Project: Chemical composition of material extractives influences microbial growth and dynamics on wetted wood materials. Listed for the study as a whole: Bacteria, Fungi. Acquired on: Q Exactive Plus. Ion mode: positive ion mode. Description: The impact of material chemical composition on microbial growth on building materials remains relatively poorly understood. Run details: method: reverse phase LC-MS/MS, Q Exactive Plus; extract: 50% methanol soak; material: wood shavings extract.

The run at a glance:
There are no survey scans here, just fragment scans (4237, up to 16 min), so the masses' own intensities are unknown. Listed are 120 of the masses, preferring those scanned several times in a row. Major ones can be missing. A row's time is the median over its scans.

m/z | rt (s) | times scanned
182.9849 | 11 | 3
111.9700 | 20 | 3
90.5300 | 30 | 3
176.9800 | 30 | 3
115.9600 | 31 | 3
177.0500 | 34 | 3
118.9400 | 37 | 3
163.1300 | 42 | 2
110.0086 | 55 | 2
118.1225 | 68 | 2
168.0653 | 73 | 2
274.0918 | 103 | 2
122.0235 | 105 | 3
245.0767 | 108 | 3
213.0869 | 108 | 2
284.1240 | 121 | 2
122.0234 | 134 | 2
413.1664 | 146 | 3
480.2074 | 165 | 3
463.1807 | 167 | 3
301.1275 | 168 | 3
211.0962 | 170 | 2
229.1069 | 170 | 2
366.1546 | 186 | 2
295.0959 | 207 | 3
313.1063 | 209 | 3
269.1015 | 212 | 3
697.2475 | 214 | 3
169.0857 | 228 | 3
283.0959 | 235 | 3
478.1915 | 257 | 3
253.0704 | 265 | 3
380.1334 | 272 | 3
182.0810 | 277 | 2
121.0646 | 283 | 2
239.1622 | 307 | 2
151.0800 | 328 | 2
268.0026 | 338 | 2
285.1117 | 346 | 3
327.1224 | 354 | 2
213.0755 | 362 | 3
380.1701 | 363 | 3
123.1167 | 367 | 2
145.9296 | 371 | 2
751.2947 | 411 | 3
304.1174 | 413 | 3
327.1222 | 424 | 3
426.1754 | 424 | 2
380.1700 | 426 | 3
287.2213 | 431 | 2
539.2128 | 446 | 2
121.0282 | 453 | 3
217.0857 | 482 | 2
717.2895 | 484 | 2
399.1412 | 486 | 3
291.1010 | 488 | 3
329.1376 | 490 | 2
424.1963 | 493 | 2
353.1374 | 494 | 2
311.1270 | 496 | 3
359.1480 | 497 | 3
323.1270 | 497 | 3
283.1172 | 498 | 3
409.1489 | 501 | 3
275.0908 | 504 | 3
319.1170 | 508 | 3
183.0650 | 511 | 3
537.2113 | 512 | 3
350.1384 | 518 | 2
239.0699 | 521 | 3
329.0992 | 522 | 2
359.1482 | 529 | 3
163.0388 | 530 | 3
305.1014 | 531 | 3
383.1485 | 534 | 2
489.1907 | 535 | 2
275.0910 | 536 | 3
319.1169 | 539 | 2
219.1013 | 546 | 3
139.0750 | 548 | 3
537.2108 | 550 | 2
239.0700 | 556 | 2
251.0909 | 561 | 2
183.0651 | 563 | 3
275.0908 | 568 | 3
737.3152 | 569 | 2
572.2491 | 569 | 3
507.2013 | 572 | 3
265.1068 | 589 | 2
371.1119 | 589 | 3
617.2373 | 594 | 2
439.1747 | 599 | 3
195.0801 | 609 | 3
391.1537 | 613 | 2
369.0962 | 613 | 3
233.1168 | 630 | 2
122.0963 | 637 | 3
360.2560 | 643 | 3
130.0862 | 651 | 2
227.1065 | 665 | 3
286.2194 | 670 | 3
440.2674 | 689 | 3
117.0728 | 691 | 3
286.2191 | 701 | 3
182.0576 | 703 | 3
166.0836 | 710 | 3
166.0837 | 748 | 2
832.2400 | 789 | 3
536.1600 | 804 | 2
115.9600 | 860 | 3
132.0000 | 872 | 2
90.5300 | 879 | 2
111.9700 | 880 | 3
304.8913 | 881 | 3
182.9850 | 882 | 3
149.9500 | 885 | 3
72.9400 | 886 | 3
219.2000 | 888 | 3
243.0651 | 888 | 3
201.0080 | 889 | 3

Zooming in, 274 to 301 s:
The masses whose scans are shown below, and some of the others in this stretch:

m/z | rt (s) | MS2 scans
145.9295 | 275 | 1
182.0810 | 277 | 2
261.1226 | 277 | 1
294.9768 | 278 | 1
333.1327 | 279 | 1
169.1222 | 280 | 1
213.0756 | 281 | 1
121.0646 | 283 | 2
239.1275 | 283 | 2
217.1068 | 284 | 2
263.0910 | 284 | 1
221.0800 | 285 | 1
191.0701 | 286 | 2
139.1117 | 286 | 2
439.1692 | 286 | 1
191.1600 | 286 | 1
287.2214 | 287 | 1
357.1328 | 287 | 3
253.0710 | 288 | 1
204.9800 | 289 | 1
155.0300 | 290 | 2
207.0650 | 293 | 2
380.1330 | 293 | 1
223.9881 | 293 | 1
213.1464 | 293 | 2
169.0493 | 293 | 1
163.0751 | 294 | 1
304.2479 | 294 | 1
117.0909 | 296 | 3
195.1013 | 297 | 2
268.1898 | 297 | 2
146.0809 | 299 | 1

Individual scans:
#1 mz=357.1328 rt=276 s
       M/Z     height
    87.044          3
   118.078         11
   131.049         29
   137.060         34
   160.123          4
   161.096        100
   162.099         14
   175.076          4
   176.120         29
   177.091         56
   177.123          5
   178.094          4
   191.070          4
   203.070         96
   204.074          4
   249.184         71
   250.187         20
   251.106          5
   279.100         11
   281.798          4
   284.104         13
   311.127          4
Composition C20H21O6+; not identified further. Confidence 0.94.
Structure candidates, most likely first:
Pluviatilol, COc1cc(C2OCC3C(c4ccc5c(c4)OCO5)OCC23)ccc1O as [M+H]+, p=8%
6-hydroxypinoresinol, COc1cc(C2OCC3C2COC3(O)c2ccc(O)c(OC)c2)ccc1O as [M+H-H2O]+, p=4%
Balanophonin, COc1cc(C2Oc3c(OC)cc(C=CC=O)cc3C2CO)ccc1O as [M+H]+, p=4%
something else, p=84%
Assigned peaks:
311.127 C19H19O4+ (loss of CH2O2)
279.100 C18H15O3+ (loss of C2H6O3)
251.106 C17H15O2+
203.070 C12H11O3+
177.091 C11H13O2+
161.096 C11H13O+
137.060 C8H9O2+
131.049 C9H7O+

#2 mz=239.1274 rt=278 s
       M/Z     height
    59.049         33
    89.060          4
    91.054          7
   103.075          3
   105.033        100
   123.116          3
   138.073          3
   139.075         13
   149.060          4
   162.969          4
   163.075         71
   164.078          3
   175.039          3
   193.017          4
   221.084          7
C13H19O4+; most likely C13H18O4 as [M+H]+. No structure assigned. Confidence 0.97.
Structure candidates for C13H18O4 [M+H]+, most likely first:
2-[2-(2-methoxyethoxy)ethoxy]-1-phenylethanone, COCCOCCOCC(=O)c1ccccc1, p=14%
1-(2-hydroxypropoxy)propan-2-yl benzoate, CC(O)COCC(C)OC(=O)c1ccccc1, p=9%
something else, p=77%
Assigned peaks:
163.075 C10H11O2+ (loss of C3H8O2)
149.060 C9H9O2+ (loss of C4H10O2)
139.075 C8H11O2+
105.033 C7H5O+
91.054 C7H7+
89.060 C4H9O2+
59.049 C3H7O+

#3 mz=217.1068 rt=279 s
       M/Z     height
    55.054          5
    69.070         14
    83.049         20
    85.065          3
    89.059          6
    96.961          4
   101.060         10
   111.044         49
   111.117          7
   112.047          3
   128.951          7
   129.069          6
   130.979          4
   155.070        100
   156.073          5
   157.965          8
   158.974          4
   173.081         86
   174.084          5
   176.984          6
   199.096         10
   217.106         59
Composition C10H17O5+; not identified further. Confidence 0.99.
Assigned peaks:
217.106 C10H17O5+ (precursor)
199.096 C10H15O4+ (loss of H2O)
173.081 C8H13O4+ (loss of C2H4O)
155.070 C8H11O3+ (loss of C2H6O2)
111.117 C8H15+
111.044 C6H7O2+
101.060 C5H9O2+
89.059 C4H9O2+
83.049 C5H7O+
69.070 C5H9+
55.054 C4H7+

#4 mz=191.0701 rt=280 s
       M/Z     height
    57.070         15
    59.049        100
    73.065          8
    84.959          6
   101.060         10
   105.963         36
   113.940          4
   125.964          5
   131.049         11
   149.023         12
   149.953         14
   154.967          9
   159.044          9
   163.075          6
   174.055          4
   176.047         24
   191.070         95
Composition C11H11O3+; not identified further. Confidence 0.97.
Assigned peaks:
191.070 C11H11O3+ (precursor)
163.075 C10H11O2+ (loss of CO)
159.044 C10H7O2+ (loss of CH4O)
149.023 C8H5O3+ (loss of C3H6)
131.049 C9H7O+ (loss of C2H4O2)
59.049 C3H7O+

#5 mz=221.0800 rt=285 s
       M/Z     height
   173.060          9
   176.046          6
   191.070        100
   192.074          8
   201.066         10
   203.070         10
C12H13O4+; most likely C12H12O4 as [M+H]+. No structure assigned. Confidence 0.86.
Assigned peaks:
203.070 C12H11O3+ (loss of H2O)
191.070 C11H11O3+ (loss of CH2O)
173.060 C11H9O2+ (loss of CH4O2)

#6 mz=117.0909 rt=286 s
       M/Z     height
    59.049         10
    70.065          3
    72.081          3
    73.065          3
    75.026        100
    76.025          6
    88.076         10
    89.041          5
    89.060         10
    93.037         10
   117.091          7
Best ion formula, uncertain: C6H13O2+. Another ion of the same compound would help confirm this. Much of the strong signal is not assigned to this ion.

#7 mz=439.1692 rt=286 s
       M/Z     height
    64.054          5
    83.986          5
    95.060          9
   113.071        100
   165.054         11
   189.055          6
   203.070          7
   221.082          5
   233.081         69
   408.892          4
Small ions: 113.071 C5H9N2O+, 95.060 C5H7N2+. Formula: undetermined. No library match.

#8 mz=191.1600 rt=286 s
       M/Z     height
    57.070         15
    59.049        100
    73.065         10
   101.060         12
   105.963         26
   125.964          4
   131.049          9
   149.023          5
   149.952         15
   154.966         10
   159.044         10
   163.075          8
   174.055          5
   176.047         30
Formula: undetermined. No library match.

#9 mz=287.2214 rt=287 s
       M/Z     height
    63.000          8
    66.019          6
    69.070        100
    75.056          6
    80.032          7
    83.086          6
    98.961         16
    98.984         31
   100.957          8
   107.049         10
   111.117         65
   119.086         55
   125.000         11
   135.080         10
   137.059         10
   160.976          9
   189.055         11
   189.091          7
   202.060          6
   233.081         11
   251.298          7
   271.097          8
Likely 2,2,4-Trimethyl-1,3-pentadienol diisobutyrate, CC(C)C(=O)OCC(C)(C)C(OC(=O)C(C)C)C(C)C (C16H30O4, [M+H]+). This scan alone may not settle the call. Confidence 0.74.
Structure candidates for C16H30O4 [M+H]+, most likely first:
2,2,4-Trimethyl-1,3-pentadienol diisobutyrate, CC(C)C(=O)OCC(C)(C)C(OC(=O)C(C)C)C(C)C, p=74%
something else, p=26%
Assigned peaks:
137.059 C8H9O2+
135.080 C9H11O+
119.086 C9H11+
111.117 C8H15+
107.049 C7H7O+
83.086 C6H11+
69.070 C5H9+

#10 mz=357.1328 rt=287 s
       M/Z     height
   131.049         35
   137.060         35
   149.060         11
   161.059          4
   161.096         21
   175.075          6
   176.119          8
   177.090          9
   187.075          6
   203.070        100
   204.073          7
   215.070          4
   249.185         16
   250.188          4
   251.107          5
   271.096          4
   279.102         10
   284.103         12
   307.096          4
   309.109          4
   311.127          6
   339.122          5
Composition C20H21O6+; not identified further. Confidence 1.00.
Assigned peaks:
339.122 C20H19O5+ (loss of H2O)
311.127 C19H19O4+ (loss of CH2O2)
309.109 C19H17O4+ (loss of CH4O2)
307.096 C19H15O4+
279.102 C18H15O3+ (loss of C2H6O3)
251.107 C17H15O2+
203.070 C12H11O3+
187.075 C12H11O2+
177.090 C11H13O2+
175.075 C11H11O2+
161.096 C11H13O+
149.060 C9H9O2+
137.060 C8H9O2+
131.049 C9H7O+

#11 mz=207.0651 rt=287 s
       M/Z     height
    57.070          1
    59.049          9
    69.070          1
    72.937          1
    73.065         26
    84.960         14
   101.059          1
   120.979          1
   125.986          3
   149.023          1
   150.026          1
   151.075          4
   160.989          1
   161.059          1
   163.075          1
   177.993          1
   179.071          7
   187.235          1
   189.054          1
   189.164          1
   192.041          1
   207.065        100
C11H11O4+; most likely C11H10O4 as [M+H]+. No structure assigned.

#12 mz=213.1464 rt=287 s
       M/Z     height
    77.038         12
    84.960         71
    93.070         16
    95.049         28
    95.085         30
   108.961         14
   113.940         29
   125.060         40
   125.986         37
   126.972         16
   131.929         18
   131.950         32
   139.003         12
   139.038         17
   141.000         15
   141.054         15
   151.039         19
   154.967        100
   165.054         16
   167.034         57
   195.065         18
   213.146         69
Best ion formula, uncertain: C10H22NaO3+. Another ion of the same compound would help confirm this. Much of the strong signal is not assigned to this ion.

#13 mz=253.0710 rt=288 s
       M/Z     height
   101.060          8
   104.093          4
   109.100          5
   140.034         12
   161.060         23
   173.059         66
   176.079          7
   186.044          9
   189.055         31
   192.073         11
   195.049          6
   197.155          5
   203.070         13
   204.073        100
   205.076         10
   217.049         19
Composition C12H13O6+; not identified further. This scan alone may not settle the call.

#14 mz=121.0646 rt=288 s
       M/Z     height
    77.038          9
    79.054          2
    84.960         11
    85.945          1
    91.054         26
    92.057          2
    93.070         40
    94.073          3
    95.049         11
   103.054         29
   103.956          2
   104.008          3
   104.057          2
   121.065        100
Composition C8H9O+; not identified further. Confidence 1.00.
Assigned peaks:
121.065 C8H9O+ (precursor)
103.054 C8H7+ (loss of H2O)
95.049 C6H7O+ (loss of C2H2)
93.070 C7H9+ (loss of CO)
91.054 C7H7+ (loss of CH2O)
79.054 C6H7+ (loss of C2H2O)
77.038 C6H5+ (loss of C2H4O)

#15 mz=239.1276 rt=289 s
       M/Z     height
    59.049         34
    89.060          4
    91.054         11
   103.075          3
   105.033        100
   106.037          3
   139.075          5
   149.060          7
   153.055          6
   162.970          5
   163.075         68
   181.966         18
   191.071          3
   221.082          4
C13H19O4+; most likely C13H18O4 as [M+H]+. No structure assigned. Confidence 0.97.
Structure candidates for C13H18O4 [M+H]+, most likely first:
2-[2-(2-methoxyethoxy)ethoxy]-1-phenylethanone, COCCOCCOCC(=O)c1ccccc1, p=14%
1-(2-hydroxypropoxy)propan-2-yl benzoate, CC(O)COCC(C)OC(=O)c1ccccc1, p=9%
something else, p=77%
Assigned peaks:
163.075 C10H11O2+ (loss of C3H8O2)
153.055 C8H9O3+ (loss of C5H10O)
149.060 C9H9O2+ (loss of C4H10O2)
139.075 C8H11O2+
105.033 C7H5O+
91.054 C7H7+
59.049 C3H7O+

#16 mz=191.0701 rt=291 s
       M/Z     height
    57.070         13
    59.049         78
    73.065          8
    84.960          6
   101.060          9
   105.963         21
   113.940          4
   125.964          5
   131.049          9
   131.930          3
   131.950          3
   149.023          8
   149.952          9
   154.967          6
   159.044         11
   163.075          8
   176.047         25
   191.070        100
Composition C11H11O3+; not identified further. Confidence 0.97.
Assigned peaks:
191.070 C11H11O3+ (precursor)
163.075 C10H11O2+ (loss of CO)
159.044 C10H7O2+ (loss of CH4O)
149.023 C8H5O3+ (loss of C3H6)
131.049 C9H7O+ (loss of C2H4O2)
59.049 C3H7O+

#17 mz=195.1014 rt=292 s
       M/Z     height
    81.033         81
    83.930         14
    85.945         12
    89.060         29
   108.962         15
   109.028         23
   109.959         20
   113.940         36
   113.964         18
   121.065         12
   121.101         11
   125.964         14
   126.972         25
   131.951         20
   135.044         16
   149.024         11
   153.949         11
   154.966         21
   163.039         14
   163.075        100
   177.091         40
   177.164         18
C11H15O3+; most likely C11H14O3 as [M+H]+. No structure assigned. Confidence 0.91.
Assigned peaks:
177.091 C11H13O2+ (loss of H2O)
163.075 C10H11O2+ (loss of CH4O)
135.044 C8H7O2+ (loss of C3H8O)
121.101 C9H13+ (loss of C2H2O3)
121.065 C8H9O+ (loss of C3H6O2)
109.028 C6H5O2+ (loss of C5H10O)
81.033 C5H5O+

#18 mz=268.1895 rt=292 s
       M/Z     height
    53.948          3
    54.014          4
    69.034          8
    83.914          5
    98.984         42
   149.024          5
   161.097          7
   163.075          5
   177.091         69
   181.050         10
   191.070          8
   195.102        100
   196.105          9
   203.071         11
Composition C15H26NO3+; not identified further. Much of the strong signal is not assigned to this ion.

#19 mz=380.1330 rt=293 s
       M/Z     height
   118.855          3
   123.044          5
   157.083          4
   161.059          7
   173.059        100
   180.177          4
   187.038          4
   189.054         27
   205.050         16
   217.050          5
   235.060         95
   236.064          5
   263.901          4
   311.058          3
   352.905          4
C18H22NO8+; most likely C18H18O8 as [M+NH4]+. No structure assigned. Confidence 0.98.
Assigned peaks:
235.060 C12H11O5+
217.050 C12H9O4+
205.050 C11H9O4+
189.054 C11H9O3+
187.038 C11H7O3+
173.059 C11H9O2+
161.059 C10H9O2+
123.044 C7H7O2+

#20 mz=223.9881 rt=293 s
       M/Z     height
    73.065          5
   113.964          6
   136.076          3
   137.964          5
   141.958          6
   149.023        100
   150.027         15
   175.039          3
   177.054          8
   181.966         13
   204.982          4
Formula candidates: C7H8Cl2NO3+, score 0.17. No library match.

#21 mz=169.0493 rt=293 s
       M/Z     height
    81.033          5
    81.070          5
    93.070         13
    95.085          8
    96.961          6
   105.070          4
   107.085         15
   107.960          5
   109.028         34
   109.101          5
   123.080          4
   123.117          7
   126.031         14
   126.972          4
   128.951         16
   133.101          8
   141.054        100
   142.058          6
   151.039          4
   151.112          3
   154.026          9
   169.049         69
C8H9O4+; most likely C8H8O4 as [M+H]+. No structure assigned. Confidence 0.99.
Structure candidates for C8H8O4 [M+H]+, most likely first:
2,6-Dimethoxyquinone, COC1=CC(=O)C=C(OC)C1=O, p=16%
2,5-Dimethoxy-1,4-benzoquinone, COC1=CC(=O)C(OC)=CC1=O, p=10%
4,5-dimethoxycyclohexa-3,5-diene-1,2-dione, COC1=CC(=O)C(=O)C=C1OC, p=4%
3,5-dimethoxycyclohexa-3,5-diene-1,2-dione, COC1=CC(=O)C(=O)C(OC)=C1, p=4%
something else, p=66%
Assigned peaks:
169.049 C8H9O4+ (precursor)
141.054 C7H9O3+ (loss of CO)
109.028 C6H5O2+ (loss of C2H4O2)
81.070 C6H9+ (loss of C2O4)
81.033 C5H5O+ (loss of C3H4O3)

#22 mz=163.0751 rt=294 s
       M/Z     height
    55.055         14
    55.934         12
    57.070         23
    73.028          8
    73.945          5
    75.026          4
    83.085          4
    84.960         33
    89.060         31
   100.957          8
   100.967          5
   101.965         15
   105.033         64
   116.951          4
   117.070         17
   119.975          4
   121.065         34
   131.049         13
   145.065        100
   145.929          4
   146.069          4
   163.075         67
Composition C10H11O2+; not identified further. Confidence 1.00.
Assigned peaks:
163.075 C10H11O2+ (precursor)
145.065 C10H9O+ (loss of H2O)
131.049 C9H7O+ (loss of CH4O)
121.065 C8H9O+ (loss of C2H2O)
117.070 C9H9+ (loss of CH2O2)
105.033 C7H5O+ (loss of C3H6O)
73.028 C3H5O2+ (loss of C7H6)
55.055 C4H7+

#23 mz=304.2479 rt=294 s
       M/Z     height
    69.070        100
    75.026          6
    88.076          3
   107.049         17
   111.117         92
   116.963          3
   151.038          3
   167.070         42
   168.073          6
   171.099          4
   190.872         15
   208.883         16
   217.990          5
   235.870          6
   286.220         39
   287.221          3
Likely 2,2,4-Trimethyl-1,3-pentadienol diisobutyrate, CC(C)C(=O)OCC(C)(C)C(OC(=O)C(C)C)C(C)C (C16H30O4, [M+NH4]+). Confidence 0.83.
Structure candidates for C16H30O4 [M+NH4]+, most likely first:
2,2,4-Trimethyl-1,3-pentadienol diisobutyrate, CC(C)C(=O)OCC(C)(C)C(OC(=O)C(C)C)C(C)C, p=83%
something else, p=17%
Assigned peaks:
111.117 C8H15+
107.049 C7H7O+
69.070 C5H9+

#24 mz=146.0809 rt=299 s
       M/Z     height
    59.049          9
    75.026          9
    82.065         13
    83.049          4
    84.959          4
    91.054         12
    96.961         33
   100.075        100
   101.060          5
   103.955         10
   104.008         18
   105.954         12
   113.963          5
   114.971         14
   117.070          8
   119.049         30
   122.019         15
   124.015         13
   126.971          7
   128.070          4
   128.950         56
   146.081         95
C6H12NO3+; most likely C6H11NO3 as [M+H]+. No structure assigned.

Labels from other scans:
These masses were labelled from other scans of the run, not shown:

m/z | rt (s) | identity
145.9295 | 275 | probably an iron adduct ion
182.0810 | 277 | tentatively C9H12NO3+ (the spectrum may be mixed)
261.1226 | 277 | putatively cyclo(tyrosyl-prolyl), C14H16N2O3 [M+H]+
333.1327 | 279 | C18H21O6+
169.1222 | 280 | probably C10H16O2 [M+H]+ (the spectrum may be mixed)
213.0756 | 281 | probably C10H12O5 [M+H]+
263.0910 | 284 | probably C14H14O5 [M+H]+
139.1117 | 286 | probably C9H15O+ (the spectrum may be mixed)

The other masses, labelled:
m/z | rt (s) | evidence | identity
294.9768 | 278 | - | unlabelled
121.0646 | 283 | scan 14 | C8H9O+
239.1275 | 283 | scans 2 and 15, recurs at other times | probably C13H18O4 [M+H]+ (perhaps background, or a peak's tail)
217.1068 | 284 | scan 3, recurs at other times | C10H17O5+ (perhaps background, or a peak's tail)
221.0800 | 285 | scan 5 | probably C12H12O4 [M+H]+
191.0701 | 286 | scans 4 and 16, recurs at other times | C11H11O3+ (perhaps background, or a peak's tail)
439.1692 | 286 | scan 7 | unlabelled
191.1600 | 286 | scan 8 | unlabelled
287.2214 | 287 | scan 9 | likely 2,2,4-Trimethyl-1,3-pentadienol diisobutyrate, C16H30O4 [M+H]+, usually a lab contaminant
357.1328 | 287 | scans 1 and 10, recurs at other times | C20H21O6+ (perhaps background, or a peak's tail)
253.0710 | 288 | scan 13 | probably C12H13O6+
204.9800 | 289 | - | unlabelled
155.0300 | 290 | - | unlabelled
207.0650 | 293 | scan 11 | probably C11H10O4 [M+H]+
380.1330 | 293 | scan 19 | probably C18H18O8 [M+NH4]+
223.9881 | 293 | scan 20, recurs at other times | unlabelled (perhaps background, or a peak's tail)
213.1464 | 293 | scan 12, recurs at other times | tentatively C10H22NaO3+ (the spectrum may be mixed) (perhaps background, or a peak's tail)
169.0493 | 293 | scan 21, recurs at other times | probably C8H8O4 [M+H]+ (perhaps background, or a peak's tail)
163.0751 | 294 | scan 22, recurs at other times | C10H11O2+ (perhaps background, or a peak's tail)
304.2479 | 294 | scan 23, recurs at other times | likely 2,2,4-Trimethyl-1,3-pentadienol diisobutyrate, C16H30O4 [M+NH4]+, usually a lab contaminant (perhaps background, or a peak's tail)
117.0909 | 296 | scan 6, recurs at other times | tentatively C6H13O2+ (the spectrum may be mixed) (perhaps background, or a peak's tail)
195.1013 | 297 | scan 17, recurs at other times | probably C11H14O3 [M+H]+ (perhaps background, or a peak's tail)
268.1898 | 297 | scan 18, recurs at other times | probably C15H26NO3+ (the spectrum may be mixed) (perhaps background, or a peak's tail)
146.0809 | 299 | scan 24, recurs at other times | probably C6H11NO3 [M+H]+ (perhaps background, or a peak's tail)